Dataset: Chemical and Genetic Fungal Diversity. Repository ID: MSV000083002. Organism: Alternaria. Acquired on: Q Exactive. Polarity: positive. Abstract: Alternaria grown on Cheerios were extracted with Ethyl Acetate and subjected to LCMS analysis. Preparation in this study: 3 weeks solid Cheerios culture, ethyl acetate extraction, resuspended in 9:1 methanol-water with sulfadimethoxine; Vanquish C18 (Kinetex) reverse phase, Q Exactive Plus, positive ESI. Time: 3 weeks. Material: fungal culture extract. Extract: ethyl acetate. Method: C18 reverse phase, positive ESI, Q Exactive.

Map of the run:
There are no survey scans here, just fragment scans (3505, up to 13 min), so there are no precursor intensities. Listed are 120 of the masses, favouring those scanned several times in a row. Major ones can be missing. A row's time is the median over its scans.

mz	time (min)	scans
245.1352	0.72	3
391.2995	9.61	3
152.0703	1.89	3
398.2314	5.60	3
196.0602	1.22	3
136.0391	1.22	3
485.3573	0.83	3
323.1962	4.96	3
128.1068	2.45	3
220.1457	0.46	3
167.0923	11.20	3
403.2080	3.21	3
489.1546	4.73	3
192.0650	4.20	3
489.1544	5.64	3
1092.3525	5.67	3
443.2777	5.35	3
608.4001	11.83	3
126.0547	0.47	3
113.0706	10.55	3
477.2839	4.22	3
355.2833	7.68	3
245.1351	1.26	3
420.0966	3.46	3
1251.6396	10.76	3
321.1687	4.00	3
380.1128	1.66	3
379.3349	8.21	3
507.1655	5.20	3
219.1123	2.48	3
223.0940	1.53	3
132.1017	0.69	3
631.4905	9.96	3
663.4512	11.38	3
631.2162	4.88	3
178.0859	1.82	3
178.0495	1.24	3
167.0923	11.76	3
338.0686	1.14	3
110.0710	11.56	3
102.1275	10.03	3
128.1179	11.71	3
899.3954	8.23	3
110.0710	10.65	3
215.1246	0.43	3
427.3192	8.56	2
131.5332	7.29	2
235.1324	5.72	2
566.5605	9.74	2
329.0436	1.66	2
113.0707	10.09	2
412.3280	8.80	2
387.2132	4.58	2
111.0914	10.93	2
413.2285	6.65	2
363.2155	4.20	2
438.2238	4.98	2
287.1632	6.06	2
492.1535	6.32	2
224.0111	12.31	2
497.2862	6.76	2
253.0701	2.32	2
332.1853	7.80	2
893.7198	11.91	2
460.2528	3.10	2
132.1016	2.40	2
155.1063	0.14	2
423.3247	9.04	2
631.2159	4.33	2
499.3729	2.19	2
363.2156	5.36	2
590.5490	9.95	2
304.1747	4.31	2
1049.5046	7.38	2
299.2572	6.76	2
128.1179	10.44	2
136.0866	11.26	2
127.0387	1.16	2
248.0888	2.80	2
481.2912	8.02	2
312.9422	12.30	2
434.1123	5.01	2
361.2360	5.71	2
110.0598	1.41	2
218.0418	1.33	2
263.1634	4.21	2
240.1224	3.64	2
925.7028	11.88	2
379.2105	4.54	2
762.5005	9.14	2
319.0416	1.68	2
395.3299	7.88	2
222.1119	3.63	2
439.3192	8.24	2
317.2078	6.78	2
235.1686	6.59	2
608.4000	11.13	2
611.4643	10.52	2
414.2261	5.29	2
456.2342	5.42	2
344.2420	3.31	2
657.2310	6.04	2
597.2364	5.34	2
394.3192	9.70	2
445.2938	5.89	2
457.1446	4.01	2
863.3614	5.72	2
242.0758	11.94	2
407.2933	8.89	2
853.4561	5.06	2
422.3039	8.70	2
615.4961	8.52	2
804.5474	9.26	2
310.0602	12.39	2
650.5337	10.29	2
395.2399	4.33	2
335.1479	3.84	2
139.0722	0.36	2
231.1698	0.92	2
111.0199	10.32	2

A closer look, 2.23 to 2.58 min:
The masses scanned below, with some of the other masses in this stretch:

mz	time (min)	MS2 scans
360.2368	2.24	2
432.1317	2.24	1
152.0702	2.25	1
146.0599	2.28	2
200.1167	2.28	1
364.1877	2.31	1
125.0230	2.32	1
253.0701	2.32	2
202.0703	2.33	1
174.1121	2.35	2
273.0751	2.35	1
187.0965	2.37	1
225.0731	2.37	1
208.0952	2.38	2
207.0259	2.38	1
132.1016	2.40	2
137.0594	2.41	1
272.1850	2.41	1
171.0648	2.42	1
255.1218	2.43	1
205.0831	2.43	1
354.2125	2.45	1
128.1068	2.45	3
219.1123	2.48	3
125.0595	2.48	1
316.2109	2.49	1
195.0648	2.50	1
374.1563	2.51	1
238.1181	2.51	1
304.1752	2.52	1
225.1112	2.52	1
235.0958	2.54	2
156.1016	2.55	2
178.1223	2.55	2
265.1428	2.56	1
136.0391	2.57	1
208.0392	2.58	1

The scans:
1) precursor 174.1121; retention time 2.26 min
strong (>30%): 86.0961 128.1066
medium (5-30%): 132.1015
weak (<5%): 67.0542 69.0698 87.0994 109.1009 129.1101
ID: Tentatively N-acetyl-l-leucine, CC(=O)NC(CC(C)C)C(=O)O or a related isomer (C8H15NO3, [M+H]+). Estimated probability 0.64. Class: Carboxylic acids and derivatives.
Fragment ions:
132.1015 = C6H14NO2+ (loss of C2H2O)
128.1066 = C7H14NO+ (loss of CH2O2)
86.0961 = C5H12N+ (loss of C3H4O3)

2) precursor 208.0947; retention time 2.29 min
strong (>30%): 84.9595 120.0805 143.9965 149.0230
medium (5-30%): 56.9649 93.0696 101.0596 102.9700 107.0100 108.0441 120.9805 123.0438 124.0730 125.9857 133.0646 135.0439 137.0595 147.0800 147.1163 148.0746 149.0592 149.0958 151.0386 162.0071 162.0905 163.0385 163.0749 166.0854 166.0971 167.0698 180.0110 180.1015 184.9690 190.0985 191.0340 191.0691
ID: Ion formula probably C9H15NNaO3+. Another ion of the same compound would help confirm this.

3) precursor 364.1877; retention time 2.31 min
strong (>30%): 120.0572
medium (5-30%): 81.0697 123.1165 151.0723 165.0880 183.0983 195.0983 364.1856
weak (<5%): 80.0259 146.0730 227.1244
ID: C17H31ClNO5+; most likely C17H30ClNO5 as [M+H]+. No structure assigned. Estimated probability 0.79.
Ranked candidates for C17H30ClNO5 [M+H]+:
0.18 CC1(C)CC(OC(=O)CCC(=O)OCCO)CC(C)(C)N1CCCl (in silico)
0.82 other
Fragment ions:
364.1856 = precursor
123.1165 = C9H15+
120.0572 = C5H11ClN+
81.0697 = C6H9+
80.0259 = C2H7ClN+

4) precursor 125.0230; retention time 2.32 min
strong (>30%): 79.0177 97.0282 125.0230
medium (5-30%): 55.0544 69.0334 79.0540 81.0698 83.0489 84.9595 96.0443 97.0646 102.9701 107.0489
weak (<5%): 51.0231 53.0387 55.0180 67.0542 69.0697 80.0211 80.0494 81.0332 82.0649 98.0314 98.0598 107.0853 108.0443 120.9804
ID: C6H5O3+; most likely C6H4O3 as [M+H]+. No structure assigned. Estimated probability 0.76.
Ranked candidates for C6H4O3 [M+H]+:
0.09 2,5-Furandicarboxaldehyde, O=Cc1ccc(C=O)o1
0.04 6-oxopyran-3-carbaldehyde, O=Cc1ccc(=O)oc1
0.04 2-(5-oxofuran-2-ylidene)acetaldehyde, O=CC=C1C=CC(=O)O1
0.03 7,8-dioxabicyclo[4.2.0]octa-1,3,5-trien-2-ol, Oc1cccc2ooc12
0.80 other
Fragment ions:
125.0230 = precursor
97.0282 = C5H5O2+ (loss of CO)
81.0332 = C5H5O+ (loss of CO2)
79.0177 = C5H3O+ (loss of CH2O2)
69.0334 = C4H5O+ (loss of C2O2)
55.0180 = C3H3O+ (loss of C3H2O2)
53.0387 = C4H5+ (loss of C2O3)

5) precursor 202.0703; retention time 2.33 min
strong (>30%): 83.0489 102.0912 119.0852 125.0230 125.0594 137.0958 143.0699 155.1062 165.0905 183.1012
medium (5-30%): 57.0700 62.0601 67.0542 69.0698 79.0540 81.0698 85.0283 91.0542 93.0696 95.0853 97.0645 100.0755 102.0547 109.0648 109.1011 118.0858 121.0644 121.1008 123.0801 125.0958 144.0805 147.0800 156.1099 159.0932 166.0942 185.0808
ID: Ion formula probably C8H12NO5+. Estimated probability 0.59.
Fragment ions:
143.0699 = C7H11O3+ (loss of CHNO2)
125.0594 = C7H9O2+ (loss of CH3NO3)
125.0230 = C6H5O3+ (loss of C2H7NO2)
109.0648 = C7H9O+ (loss of CH3NO4)
97.0645 = C6H9O+
95.0853 = C7H11+
93.0696 = C7H9+
91.0542 = C7H7+
85.0283 = C4H5O2+
83.0489 = C5H7O+
81.0698 = C6H9+
79.0540 = C6H7+
69.0698 = C5H9+
67.0542 = C5H7+
57.0700 = C4H9+

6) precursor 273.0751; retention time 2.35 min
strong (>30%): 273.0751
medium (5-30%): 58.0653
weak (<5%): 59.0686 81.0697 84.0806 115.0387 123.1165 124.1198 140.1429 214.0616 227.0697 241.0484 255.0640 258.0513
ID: Ion formula probably C15H13O5+.

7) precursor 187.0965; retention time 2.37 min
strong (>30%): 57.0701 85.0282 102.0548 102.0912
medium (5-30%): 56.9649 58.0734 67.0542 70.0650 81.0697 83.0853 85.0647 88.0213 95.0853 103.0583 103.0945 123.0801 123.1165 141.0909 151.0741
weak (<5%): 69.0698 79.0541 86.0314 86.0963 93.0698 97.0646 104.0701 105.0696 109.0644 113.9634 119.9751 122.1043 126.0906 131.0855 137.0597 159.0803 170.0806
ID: Ion formula probably C9H15O4+. Estimated probability 0.61.
Fragment ions:
151.0741 = C9H11O2+ (loss of 2 H2O)
141.0909 = C8H13O2+ (loss of CH2O2)
123.0801 = C8H11O+ (loss of CH2O2 + H2O)
109.0644 = C7H9O+ (loss of C2H6O3)
95.0853 = C7H11+ (loss of C2H4O4)
85.0647 = C5H9O+
85.0282 = C4H5O2+
83.0853 = C6H11+
81.0697 = C6H9+
67.0542 = C5H7+
57.0701 = C4H9+

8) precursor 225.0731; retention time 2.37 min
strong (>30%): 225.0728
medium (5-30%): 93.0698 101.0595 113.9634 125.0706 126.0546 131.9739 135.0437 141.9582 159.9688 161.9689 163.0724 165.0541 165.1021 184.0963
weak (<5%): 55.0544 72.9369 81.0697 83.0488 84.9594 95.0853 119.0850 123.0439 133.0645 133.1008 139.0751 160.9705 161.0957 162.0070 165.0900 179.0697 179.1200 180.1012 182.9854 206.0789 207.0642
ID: Ion formula probably C9H14NaO5+.

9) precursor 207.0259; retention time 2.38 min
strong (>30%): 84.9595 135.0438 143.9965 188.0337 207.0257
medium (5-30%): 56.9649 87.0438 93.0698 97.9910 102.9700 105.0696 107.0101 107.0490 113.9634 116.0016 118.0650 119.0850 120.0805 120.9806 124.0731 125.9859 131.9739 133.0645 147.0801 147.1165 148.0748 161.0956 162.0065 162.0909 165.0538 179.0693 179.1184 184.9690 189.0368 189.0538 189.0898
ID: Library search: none. No confident formula. By mass alone: 107.0490 C7H7O+, 87.0438 C4H7O2+.

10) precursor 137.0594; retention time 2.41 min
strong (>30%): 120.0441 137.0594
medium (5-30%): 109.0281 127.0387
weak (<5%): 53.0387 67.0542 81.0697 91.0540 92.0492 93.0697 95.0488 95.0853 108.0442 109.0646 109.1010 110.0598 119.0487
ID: Ion formula C8H9O2+; adduct and structure open.

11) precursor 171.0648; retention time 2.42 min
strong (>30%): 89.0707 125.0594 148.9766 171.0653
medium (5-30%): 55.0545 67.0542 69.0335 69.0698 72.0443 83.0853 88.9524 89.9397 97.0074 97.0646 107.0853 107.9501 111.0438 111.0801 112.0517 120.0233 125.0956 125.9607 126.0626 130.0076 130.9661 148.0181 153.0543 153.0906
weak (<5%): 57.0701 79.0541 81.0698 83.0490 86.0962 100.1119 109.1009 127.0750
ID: C8H11O4+; most likely C8H10O4 as [M+H]+. No structure assigned.

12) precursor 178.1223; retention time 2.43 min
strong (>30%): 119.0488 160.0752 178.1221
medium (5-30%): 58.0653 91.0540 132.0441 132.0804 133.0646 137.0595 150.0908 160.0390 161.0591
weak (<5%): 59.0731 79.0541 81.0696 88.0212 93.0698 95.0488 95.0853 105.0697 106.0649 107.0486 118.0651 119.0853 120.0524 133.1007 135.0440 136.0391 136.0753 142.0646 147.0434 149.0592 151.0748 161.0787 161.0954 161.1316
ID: C11H16NO+; most likely C11H16NO as [M]+. No structure assigned. Estimated probability 0.72.
Ranked candidates for C11H16NO [M]+:
0.12 (2-formylphenyl)methyl-trimethylazanium, C[N+](C)(C)Cc1ccccc1C=O
0.05 (3-formylphenyl)methyl-trimethylazanium, C[N+](C)(C)Cc1cccc(C=O)c1
0.03 trimethyl(phenacyl)azanium, C[N+](C)(C)CC(=O)c1ccccc1
0.80 other
Fragment ions:
178.1221 = precursor
161.0954 = C11H13O+ (loss of NH3)
150.0908 = C9H12NO+ (loss of C2H4)
136.0753 = C8H10NO+ (loss of C3H6)
133.1007 = C10H13+ (loss of CH3NO)
133.0646 = C9H9O+ (loss of C2H7N)
132.0804 = C9H10N+ (loss of C2H6O)
119.0853 = C9H11+ (loss of C2H5NO)
119.0488 = C8H7O+ (loss of C3H9N)
118.0651 = C8H8N+ (loss of C3H8O)
106.0649 = C7H8N+ (loss of C4H8O)
105.0697 = C8H9+ (loss of C3H7NO)
95.0853 = C7H11+ (loss of C4H5NO)
95.0488 = C6H7O+ (loss of C5H9N)
93.0698 = C7H9+ (loss of C4H7NO)
91.0540 = C7H7+ (loss of C4H9NO)
81.0696 = C6H9+ (loss of C5H7NO)
58.0653 = C3H8N+

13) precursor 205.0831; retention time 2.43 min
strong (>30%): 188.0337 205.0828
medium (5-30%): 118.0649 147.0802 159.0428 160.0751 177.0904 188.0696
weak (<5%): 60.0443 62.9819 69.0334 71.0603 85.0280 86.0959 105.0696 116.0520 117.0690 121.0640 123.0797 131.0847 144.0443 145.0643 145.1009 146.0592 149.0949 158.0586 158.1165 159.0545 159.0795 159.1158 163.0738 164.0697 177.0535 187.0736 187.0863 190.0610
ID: Ion formula probably C10H14NaO3+. This scan alone may not settle the call.

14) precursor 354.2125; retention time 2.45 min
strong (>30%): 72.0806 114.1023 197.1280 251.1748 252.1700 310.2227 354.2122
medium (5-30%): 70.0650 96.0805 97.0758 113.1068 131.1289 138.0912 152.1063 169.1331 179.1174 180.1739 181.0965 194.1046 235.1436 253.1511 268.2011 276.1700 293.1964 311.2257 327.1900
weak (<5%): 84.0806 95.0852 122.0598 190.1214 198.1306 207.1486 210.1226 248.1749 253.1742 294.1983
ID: Ion formula probably C16H28N5O4+. Estimated probability 0.54.
Fragment ions:
354.2122 = precursor
327.1900 = C14H25N5O4+•
310.2227 = C15H28N5O2+ (loss of CO2)
293.1964 = C15H25N4O2+ (loss of CH3NO2)
276.1700 = C15H22N3O2+ (loss of CH6N2O2)
268.2011 = C14H26N3O2+ (loss of C2H2N2O2)
252.1700 = C13H22N3O2+
251.1748 = C14H23N2O2+
235.1436 = C13H19N2O2+
210.1226 = C10H16N3O2+
207.1486 = C12H19N2O+
197.1280 = C10H17N2O2+
190.1214 = C12H16NO+
181.0965 = C9H13N2O2+
180.1739 = C12H22N+
179.1174 = C10H15N2O+
169.1331 = C9H17N2O+
152.1063 = C9H14NO+
138.0912 = C8H12NO+
131.1289 = C5H15N4+
122.0598 = C7H8NO+
114.1023 = C5H12N3+
113.1068 = C6H13N2+
97.0758 = C5H9N2+
96.0805 = C6H10N+
72.0806 = C4H10N+
70.0650 = C4H8N+

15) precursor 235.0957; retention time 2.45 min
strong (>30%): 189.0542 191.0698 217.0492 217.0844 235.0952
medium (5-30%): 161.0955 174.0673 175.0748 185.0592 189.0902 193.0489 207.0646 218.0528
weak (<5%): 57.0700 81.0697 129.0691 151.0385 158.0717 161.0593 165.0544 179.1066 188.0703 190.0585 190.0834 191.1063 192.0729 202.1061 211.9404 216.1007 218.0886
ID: C13H15O4+; most likely C13H14O4 as [M+H]+. No structure assigned. Estimated probability 0.83.
Fragment ions:
235.0952 = precursor
207.0646 = C11H11O4+ (loss of C2H4)
193.0489 = C10H9O4+ (loss of C3H6)
191.0698 = C11H11O3+ (loss of C2H4O)
189.0902 = C12H13O2+ (loss of CH2O2)
189.0542 = C11H9O3+ (loss of C2H6O)
185.0592 = C12H9O2+
175.0748 = C11H11O2+ (loss of C2H4O2)
161.0955 = C11H13O+ (loss of C2H2O3)

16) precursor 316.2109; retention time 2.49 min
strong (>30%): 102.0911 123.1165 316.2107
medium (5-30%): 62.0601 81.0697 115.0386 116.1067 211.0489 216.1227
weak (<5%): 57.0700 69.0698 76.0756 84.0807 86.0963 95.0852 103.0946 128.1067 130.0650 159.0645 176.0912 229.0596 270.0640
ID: Tentatively COC(=O)CCC(=O)OCCN1C(C)(C)CC(O)CC1(C)C or a related isomer (C16H29NO5, [M+H]+). Estimated probability 0.52. Class: Fatty Acyls.
Ranked candidates for C16H29NO5 [M+H]+:
0.21 COC(=O)CCC(=O)OCCN1C(C)(C)CC(O)CC1(C)C
0.06 C=C(CC(=O)OC)OOCCN1C(C)(C)CC(O)CC1(C)C
0.05 COC(=O)CCC(=O)OCCN1C(C)(C)CCC(O)C1(C)C
0.03 COC(=O)CCC(=O)OC1CC(C)(C)N(CCO)C(C)(C)C1 (in silico)
0.65 other
Fragment ions:
316.2107 = precursor
216.1227 = C10H18NO4+
176.0912 = C7H14NO4+
123.1165 = C9H15+
116.1067 = C6H14NO+
115.0386 = C5H7O3+
102.0911 = C5H12NO+
84.0807 = C5H10N+
81.0697 = C6H9+
62.0601 = C2H8NO+

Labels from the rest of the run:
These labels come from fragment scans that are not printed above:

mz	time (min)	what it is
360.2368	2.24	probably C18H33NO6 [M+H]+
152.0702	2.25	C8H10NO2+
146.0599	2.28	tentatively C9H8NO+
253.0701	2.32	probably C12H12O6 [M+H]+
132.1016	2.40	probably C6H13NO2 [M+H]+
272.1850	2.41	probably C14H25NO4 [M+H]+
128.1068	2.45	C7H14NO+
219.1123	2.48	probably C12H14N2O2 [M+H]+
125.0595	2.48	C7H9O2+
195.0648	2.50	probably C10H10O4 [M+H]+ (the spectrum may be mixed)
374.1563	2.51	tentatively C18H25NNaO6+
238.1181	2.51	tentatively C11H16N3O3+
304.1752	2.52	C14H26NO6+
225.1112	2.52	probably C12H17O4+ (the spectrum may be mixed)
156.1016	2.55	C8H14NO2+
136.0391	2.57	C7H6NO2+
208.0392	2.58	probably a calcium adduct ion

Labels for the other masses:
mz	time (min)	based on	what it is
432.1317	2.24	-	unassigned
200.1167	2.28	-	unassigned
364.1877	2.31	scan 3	probably C17H30ClNO5 [M+H]+
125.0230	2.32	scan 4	probably C6H4O3 [M+H]+
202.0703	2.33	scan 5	tentatively C8H12NO5+
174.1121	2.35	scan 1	tentatively N-acetyl-l-leucine or an isomer, C8H15NO3 [M+H]+
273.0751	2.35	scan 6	tentatively C15H13O5+
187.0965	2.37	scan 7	tentatively C9H15O4+
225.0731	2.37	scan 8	tentatively C9H14NaO5+
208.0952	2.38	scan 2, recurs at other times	tentatively C9H15NNaO3+ (perhaps background, or a peak's tail)
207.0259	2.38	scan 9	unassigned
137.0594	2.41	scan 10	probably C8H9O2+
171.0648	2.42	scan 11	probably C8H10O4 [M+H]+
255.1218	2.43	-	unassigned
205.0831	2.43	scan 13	tentatively C10H14NaO3+
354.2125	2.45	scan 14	tentatively C16H28N5O4+
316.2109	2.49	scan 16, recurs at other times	tentatively COC(=O)CCC(=O)OCCN1C(C)(C)CC(O)CC1(C)C or an isomer, C16H29NO5 [M+H]+, usually a lab contaminant (perhaps background, or a peak's tail)
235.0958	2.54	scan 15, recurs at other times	probably C13H14O4 [M+H]+ (perhaps background, or a peak's tail)
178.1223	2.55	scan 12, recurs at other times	probably C11H16NO [M]+ (perhaps background, or a peak's tail)
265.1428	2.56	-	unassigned